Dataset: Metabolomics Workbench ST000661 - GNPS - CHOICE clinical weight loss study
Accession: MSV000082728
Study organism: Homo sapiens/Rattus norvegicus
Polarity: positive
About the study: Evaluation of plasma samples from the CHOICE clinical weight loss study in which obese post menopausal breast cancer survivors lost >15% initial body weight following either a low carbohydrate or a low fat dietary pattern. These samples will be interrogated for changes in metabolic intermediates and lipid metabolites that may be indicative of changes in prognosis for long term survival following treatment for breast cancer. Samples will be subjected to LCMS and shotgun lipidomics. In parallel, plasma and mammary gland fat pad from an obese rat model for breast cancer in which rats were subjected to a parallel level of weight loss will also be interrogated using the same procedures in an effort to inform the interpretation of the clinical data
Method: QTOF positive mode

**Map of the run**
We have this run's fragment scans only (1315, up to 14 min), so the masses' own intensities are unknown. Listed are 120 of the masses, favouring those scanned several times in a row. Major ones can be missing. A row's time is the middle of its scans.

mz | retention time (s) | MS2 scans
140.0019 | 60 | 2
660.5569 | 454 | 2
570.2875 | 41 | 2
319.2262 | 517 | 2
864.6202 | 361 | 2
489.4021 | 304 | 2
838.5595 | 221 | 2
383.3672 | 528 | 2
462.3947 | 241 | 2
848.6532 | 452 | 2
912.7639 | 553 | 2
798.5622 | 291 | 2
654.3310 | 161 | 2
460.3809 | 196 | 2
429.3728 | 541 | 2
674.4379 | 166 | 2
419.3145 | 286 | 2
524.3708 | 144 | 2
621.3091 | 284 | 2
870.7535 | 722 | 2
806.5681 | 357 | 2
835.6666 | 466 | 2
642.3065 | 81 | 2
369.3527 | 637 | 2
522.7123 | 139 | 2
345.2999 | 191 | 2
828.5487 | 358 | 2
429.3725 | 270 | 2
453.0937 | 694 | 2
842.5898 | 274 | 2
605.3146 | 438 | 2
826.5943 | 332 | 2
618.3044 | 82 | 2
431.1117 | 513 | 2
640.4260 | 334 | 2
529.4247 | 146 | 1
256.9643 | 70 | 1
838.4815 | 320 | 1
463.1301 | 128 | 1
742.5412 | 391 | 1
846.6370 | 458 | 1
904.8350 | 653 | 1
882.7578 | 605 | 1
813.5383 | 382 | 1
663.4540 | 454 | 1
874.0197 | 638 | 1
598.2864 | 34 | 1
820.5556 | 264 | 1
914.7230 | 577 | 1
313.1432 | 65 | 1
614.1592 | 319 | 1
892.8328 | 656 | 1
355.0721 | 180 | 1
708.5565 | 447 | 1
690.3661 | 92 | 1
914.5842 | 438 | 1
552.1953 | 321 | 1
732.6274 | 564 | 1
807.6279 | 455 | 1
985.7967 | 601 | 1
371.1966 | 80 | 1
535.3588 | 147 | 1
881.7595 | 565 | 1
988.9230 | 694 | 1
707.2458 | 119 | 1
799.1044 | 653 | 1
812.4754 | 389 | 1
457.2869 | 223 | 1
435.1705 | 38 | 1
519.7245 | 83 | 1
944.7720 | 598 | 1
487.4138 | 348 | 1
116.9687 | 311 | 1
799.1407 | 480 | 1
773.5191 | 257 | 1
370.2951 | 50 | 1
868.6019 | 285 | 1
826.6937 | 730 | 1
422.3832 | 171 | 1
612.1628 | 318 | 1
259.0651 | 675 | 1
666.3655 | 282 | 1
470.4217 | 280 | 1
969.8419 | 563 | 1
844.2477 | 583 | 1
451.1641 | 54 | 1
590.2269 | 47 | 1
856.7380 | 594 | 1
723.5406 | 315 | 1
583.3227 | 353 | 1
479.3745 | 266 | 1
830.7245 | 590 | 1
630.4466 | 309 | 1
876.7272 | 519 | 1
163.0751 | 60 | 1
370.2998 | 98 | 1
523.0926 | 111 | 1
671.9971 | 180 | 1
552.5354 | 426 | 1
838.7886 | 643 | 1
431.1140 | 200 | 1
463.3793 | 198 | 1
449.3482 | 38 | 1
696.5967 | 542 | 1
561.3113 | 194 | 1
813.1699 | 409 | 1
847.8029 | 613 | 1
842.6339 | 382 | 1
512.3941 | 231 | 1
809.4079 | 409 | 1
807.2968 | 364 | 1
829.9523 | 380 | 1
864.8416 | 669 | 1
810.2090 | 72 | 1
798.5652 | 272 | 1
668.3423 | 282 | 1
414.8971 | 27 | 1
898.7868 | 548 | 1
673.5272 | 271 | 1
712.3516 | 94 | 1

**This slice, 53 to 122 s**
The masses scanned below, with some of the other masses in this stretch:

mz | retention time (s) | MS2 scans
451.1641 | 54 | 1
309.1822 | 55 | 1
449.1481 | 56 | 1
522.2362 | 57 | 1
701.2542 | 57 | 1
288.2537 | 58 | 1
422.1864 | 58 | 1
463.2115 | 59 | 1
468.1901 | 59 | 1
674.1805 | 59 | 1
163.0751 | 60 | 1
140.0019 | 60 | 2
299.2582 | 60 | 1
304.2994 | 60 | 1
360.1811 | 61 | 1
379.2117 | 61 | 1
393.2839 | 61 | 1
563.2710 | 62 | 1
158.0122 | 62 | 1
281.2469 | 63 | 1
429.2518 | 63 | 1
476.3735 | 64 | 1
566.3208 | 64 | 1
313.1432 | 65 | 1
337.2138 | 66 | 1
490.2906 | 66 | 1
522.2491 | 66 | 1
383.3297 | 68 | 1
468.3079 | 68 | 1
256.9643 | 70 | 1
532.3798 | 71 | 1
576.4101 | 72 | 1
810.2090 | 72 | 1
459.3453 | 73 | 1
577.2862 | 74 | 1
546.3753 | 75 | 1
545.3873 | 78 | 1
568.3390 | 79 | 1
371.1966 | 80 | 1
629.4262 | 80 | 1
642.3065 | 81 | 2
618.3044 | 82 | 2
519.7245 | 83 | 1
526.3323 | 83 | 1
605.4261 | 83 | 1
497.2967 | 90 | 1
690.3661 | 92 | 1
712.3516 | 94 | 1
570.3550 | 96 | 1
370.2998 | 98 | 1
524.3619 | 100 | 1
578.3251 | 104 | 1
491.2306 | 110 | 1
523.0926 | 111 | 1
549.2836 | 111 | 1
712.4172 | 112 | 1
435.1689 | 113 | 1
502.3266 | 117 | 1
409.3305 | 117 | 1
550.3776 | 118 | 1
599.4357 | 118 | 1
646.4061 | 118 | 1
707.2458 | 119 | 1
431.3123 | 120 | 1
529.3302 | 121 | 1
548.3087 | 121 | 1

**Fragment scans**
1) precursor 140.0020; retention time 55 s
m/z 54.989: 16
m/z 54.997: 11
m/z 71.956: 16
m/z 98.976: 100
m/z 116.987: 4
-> Likely inorganic or metal-containing ion.

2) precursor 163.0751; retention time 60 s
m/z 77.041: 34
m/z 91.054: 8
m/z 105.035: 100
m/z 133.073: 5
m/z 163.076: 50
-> Composition C10H11O2+; not identified further. A better scan would help confirm this.

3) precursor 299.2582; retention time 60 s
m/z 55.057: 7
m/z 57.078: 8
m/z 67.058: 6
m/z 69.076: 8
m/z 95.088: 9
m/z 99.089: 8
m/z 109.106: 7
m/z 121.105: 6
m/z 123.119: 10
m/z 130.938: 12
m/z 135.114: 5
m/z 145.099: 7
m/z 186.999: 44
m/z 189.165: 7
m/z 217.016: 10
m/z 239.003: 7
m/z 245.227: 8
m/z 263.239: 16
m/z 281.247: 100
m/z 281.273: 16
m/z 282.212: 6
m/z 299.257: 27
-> Composition C18H35O3+; not identified further. A better scan would help confirm this.
Assigned peaks: 245.227: C18H29+ (loss of 3 H2O) | 263.239: C18H31O+ (loss of 2 H2O) | 281.247: C18H33O2+ (loss of H2O) | 299.257: precursor
Structure candidates for C18H34O3 [M+H]+, most likely first: 10-Oxooctadecanoic acid, CCCCCCCCC(=O)CCCCCCCCC(=O)O (17%) | 12-Oxooctadecanoic acid, CCCCCCC(=O)CCCCCCCCCCC(=O)O (9%) | 9-Oxooctadecanoic acid, CCCCCCCCCC(=O)CCCCCCCC(=O)O (4%) | 11-Oxooctadecanoic acid, CCCCCCCC(=O)CCCCCCCCCC(=O)O (3%) | something else (67%)

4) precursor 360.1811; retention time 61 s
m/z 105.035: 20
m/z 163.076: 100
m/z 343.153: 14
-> [M+NH4]+ of C20H22O5; a weak lead is Di(propylene glycol) dibenzoate, CC(COCC(C)OC(=O)c1ccccc1)OC(=O)c1ccccc1 or something close to it.
Assigned peaks: 105.035: C7H5O+ | 163.076: C10H11O2+ | 343.153: C20H23O5+ (loss of NH3)
Structure candidates for C20H22O5 [M+NH4]+, most likely first: Di(propylene glycol) dibenzoate, CC(COCC(C)OC(=O)c1ccccc1)OC(=O)c1ccccc1 (40%) | 3-(3-benzoyloxypropoxy)propyl benzoate, O=C(OCCCOCCCOC(=O)c1ccccc1)c1ccccc1 (8%) | 2-(2-benzoyloxypropoxy)propyl benzoate, CC(COC(=O)c1ccccc1)OCC(C)OC(=O)c1ccccc1 (4%) | 2-(1-benzoyloxypropan-2-yloxy)propyl benzoate, CC(COC(=O)c1ccccc1)OC(C)COC(=O)c1ccccc1 (3%) | something else (45%)

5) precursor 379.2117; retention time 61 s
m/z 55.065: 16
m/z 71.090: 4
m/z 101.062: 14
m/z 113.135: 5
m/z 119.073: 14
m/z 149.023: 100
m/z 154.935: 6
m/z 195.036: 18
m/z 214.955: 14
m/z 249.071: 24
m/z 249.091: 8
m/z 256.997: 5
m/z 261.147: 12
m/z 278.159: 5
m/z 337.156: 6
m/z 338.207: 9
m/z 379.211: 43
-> Ion formula probably C21H31O6+. Class: Benzene and substituted derivatives.
Assigned peaks: 149.023: C8H5O3+ | 261.147: C16H21O3+ | 379.211: precursor

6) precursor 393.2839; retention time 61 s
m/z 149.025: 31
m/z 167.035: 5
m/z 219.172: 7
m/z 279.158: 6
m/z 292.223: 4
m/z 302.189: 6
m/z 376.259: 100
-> Ion formula probably C21H37N4O3+.
Assigned peaks: 376.259: C21H34N3O3+ (loss of NH3)
Structure candidates for C21H33N3O3 [M+NH4]+, most likely first: CC(C)(C)C(=O)Nc1cc(NC(=O)C(C)(C)C)cc(NC(=O)C(C)(C)C)c1 (25%) | something else (75%)

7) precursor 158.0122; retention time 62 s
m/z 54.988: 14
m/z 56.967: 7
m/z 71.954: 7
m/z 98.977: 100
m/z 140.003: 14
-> Likely inorganic or metal-containing ion.

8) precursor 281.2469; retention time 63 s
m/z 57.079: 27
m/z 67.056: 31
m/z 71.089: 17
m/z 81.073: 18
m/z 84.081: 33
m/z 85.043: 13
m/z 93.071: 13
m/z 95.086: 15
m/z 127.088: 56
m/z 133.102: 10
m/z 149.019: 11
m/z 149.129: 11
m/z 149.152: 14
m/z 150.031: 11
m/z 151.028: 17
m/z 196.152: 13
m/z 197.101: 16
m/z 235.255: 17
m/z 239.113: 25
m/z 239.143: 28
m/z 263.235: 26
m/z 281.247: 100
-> Precursor loses H2O to 263.235. Low-mass fragments fit 95.086 C7H11+, 93.071 C7H9+.

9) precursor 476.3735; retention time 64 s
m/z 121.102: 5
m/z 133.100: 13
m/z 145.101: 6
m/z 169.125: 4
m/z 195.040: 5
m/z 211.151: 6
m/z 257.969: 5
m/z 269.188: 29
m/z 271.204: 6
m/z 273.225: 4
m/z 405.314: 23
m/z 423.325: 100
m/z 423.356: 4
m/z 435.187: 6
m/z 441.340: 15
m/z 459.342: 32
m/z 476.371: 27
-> Composition C29H50NO4+; not identified further. A better scan would help confirm this.
Assigned peaks: 121.102: C9H13+ | 133.100: C10H13+ | 145.101: C11H13+ | 271.204: C19H27O+ | 405.314: C29H41O+ | 423.325: C29H43O2+ (loss of 2 H2O + NH3) | 476.371: precursor

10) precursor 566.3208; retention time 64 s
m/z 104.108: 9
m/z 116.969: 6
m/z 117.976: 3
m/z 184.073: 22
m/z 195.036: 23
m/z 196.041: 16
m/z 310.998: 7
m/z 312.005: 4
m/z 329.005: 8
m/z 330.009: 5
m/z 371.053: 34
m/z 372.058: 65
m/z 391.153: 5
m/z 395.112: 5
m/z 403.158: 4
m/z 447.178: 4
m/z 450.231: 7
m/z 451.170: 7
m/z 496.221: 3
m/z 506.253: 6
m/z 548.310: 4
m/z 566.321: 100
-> Ion formula probably C28H50NNaO7P+. A better scan would help confirm this.

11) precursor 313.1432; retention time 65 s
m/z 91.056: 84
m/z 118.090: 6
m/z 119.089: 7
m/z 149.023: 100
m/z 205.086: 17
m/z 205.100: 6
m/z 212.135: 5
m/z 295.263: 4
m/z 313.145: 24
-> [M+H]+ of C19H20O4; probably Benzyl butyl phthalate, CCCCOC(=O)c1ccccc1C(=O)OCc1ccccc1 or a near isomer. Class: Benzene and substituted derivatives. A better scan would help confirm this.
Assigned peaks: 149.023: C8H5O3+ | 205.086: C12H13O3+ | 205.100: C16H13+ | 313.145: precursor

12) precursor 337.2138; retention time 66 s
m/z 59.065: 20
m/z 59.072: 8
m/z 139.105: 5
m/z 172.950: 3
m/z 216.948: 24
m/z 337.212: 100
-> Ion formula probably C18H34KO3+. This ion alone may not settle the call.

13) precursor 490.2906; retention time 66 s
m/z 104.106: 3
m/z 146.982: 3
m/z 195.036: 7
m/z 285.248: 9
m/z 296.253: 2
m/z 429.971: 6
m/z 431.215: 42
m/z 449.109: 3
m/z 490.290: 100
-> Tentatively the lipid LPC 14:0 (C22H46NO7P, [M+Na]+).
Assigned peaks: 104.106: C5H14NO+ | 146.982: C2H5NaO4P+ | 431.215: C19H37NaO7P+ (loss of C3H9N) | 490.290: precursor

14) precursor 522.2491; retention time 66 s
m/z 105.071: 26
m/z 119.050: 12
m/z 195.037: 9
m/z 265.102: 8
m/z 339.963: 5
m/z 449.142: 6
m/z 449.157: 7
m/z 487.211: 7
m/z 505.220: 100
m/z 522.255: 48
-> Precursor loses NH3 to 505.220. Candidate ion formulas, none certain: C30H36NO7+ 0.62. Assuming C30H36NO7+: fragments: 505.220 C30H33O7+, 487.211 C30H31O6+, 449.157 C26H25O7+, 265.102 C21H13+, 119.050 C8H7O+, 105.071 C8H9+.

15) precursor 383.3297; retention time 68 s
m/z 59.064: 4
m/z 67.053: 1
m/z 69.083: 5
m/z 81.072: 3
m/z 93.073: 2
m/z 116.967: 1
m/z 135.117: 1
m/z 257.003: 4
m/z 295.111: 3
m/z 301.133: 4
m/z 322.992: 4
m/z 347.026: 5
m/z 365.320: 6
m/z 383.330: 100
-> Ion formula probably C27H43O+. A better scan would help confirm this.

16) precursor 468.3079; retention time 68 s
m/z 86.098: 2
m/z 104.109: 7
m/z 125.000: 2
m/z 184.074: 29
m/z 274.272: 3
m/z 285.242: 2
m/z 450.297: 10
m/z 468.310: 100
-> Comes out with scan 13, and the two masses fit one molecule, C22H46NO7P, as [M+Na]+ there and [M+H]+ here. Lipid LPC 14:0 (C22H46NO7P, [M+H]+), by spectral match. The spectrum gives chain length, not branching or attachment site. (lysophosphatidylcholine).
Assigned peaks: 125.000: C2H6O4P+ | 184.074: C5H15NO4P+ | 285.242: C17H33O3+ | 450.297: C22H45NO6P+ (loss of H2O) | 468.310: precursor

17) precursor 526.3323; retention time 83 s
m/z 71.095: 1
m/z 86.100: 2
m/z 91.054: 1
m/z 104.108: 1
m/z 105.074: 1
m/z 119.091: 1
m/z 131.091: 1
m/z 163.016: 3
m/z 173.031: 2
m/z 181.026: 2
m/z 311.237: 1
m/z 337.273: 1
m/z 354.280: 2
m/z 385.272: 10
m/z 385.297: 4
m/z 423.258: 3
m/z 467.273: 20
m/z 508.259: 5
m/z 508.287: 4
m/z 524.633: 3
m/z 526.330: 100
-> Ion formula probably C28H49NO6P+. This ion alone may not settle the call.

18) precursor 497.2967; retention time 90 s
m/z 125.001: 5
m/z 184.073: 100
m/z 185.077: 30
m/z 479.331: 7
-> Ion formula probably C22H46N2O8P+. Class: Glycerophospholipids.
Assigned peaks: 125.001: C2H6O4P+ | 184.073: C5H15NO4P+

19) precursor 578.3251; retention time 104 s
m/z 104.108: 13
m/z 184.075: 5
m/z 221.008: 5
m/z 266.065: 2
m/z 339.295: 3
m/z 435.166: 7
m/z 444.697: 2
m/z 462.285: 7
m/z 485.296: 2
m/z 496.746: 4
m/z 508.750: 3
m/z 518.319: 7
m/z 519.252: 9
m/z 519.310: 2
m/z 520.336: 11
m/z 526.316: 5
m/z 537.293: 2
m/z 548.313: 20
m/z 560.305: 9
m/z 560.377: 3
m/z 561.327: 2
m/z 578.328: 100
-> Precursor loses CH2O to 548.313, C3H9N to 519.252.

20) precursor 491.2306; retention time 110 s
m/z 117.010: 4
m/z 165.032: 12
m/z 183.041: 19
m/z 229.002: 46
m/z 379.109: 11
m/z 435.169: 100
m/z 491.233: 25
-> Ion formula probably C23H41O7P2+. Class: Benzene and substituted derivatives.
Assigned peaks: 165.032: C5H10O4P+ | 229.002: C5H11O6P2+ | 379.109: C15H25O7P2+ | 435.169: C19H33O7P2+ (loss of C4H8) | 491.233: precursor

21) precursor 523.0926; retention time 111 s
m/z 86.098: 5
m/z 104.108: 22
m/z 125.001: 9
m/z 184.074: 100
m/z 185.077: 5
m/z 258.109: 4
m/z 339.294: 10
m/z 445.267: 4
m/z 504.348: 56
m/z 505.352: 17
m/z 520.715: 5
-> Low-mass fragments fit 104.108 C5H14NO+, 86.098 C5H12N+. Possible markers: 104.108 (choline).

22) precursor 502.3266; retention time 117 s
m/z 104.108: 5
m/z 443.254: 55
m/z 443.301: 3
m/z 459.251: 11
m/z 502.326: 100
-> Probably LPC O-16:1, C24H50NO6P, as [M+Na]+.
Assigned peaks: 443.254: C21H41NaO6P+ (loss of C3H9N) | 502.326: precursor

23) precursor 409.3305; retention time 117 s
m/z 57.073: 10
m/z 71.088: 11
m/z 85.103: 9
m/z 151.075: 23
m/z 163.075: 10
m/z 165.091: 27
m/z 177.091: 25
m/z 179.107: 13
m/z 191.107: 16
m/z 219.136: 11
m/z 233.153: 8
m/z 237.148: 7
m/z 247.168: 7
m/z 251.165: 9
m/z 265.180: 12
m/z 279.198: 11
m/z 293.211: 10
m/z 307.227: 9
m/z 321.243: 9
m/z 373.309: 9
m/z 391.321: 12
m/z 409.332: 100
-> Ion formula probably C25H45O4+. A better scan would help confirm this.
Assigned peaks: 151.075: C9H11O2+ | 163.075: C10H11O2+ | 165.091: C10H13O2+ | 177.091: C11H13O2+ | 179.107: C11H15O2+ | 191.107: C12H15O2+ | 237.148: C14H21O3+ | 251.165: C15H23O3+ | 265.180: C16H25O3+ | 293.211: C18H29O3+ | 307.227: C19H31O3+ | 321.243: C20H33O3+ (loss of C5H12O) | 373.309: C25H41O2+ (loss of 2 H2O) | 391.321: C25H43O3+ (loss of H2O) | 409.332: precursor

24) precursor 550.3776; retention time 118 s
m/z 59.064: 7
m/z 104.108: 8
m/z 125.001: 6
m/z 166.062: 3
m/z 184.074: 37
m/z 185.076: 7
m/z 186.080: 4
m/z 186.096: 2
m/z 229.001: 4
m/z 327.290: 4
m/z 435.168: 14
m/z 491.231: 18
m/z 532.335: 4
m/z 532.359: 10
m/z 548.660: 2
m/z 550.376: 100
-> Ion formula probably C28H55NO7P+. What was isolated is the M+2 isotope of that ion.

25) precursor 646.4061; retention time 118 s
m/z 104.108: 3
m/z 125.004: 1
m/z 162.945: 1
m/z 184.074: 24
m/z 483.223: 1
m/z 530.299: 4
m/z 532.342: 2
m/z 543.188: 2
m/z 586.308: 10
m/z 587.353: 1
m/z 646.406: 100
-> Ion formula probably C33H61NO9P+.
Assigned peaks: 104.108: C5H14NO+ | 184.074: C5H15NO4P+ | 532.342: C27H51NO7P+ | 646.406: precursor

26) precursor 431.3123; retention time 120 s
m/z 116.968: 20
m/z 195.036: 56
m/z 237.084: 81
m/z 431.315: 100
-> Ion formula probably C25H44NaO4+. This ion alone may not settle the call. Much of the strong signal is not assigned to this ion.

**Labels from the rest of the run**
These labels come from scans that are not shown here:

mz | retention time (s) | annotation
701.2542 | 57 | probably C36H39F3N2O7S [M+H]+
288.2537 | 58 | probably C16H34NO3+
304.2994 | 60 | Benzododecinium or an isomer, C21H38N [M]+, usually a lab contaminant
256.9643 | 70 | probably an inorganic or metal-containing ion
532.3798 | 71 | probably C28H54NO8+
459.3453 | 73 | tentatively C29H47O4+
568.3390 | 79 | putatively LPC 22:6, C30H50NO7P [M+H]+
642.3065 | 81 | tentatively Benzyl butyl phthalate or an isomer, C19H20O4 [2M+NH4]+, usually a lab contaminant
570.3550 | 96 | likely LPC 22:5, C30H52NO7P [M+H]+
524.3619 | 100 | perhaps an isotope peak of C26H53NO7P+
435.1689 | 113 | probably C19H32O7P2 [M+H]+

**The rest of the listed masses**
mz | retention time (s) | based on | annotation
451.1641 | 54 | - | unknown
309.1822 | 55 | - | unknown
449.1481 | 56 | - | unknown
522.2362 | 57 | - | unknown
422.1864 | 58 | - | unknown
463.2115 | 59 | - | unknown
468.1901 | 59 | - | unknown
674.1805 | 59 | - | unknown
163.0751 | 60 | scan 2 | probably C10H11O2+
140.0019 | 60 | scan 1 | probably an inorganic or metal-containing ion
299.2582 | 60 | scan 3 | probably C18H35O3+
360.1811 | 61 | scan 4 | tentatively Di(propylene glycol) dibenzoate or an isomer, C20H22O5 [M+NH4]+, usually a lab contaminant
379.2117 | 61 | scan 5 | tentatively C21H31O6+
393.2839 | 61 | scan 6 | tentatively C21H37N4O3+
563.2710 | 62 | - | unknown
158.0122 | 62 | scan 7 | probably an inorganic or metal-containing ion
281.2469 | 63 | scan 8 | unknown
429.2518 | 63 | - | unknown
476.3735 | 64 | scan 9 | probably C29H50NO4+
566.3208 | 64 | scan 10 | tentatively C28H50NNaO7P+
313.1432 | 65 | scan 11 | likely Benzyl butyl phthalate or an isomer, C19H20O4 [M+H]+, usually a lab contaminant
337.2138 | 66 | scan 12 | tentatively C18H34KO3+
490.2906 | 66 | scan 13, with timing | probably [M+Na]+ of the molecule that gives 468.3079 (putatively LPC 14:0)
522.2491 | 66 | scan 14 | unknown
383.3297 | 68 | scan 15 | tentatively C27H43O+
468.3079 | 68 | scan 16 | putatively LPC 14:0, C22H46NO7P [M+H]+
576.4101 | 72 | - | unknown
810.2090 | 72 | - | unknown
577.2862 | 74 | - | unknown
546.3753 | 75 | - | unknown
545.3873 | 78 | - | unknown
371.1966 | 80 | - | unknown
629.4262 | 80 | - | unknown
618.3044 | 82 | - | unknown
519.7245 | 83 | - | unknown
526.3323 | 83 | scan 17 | tentatively C28H49NO6P+
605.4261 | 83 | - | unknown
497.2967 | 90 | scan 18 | tentatively C22H46N2O8P+
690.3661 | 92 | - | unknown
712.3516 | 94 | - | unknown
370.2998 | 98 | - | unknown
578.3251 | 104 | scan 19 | unknown
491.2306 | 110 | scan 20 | tentatively C23H41O7P2+
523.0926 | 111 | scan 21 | unknown
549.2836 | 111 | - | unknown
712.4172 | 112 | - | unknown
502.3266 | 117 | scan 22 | likely LPC O-16:1, C24H50NO6P [M+Na]+
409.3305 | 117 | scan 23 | tentatively C25H45O4+
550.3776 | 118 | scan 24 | perhaps an isotope peak of C28H55NO7P+
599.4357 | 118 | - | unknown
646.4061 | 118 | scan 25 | tentatively C33H61NO9P+
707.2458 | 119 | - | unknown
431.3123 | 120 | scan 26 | tentatively C25H44NaO4+ (the spectrum may be mixed)
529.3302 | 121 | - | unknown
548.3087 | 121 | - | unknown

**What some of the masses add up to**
- At 68 s, 2 masses probably come from one molecule, putatively LPC 14:0 (C22H46NO7P): 468.3079 [M+H]+ and 490.2906 [M+Na]+.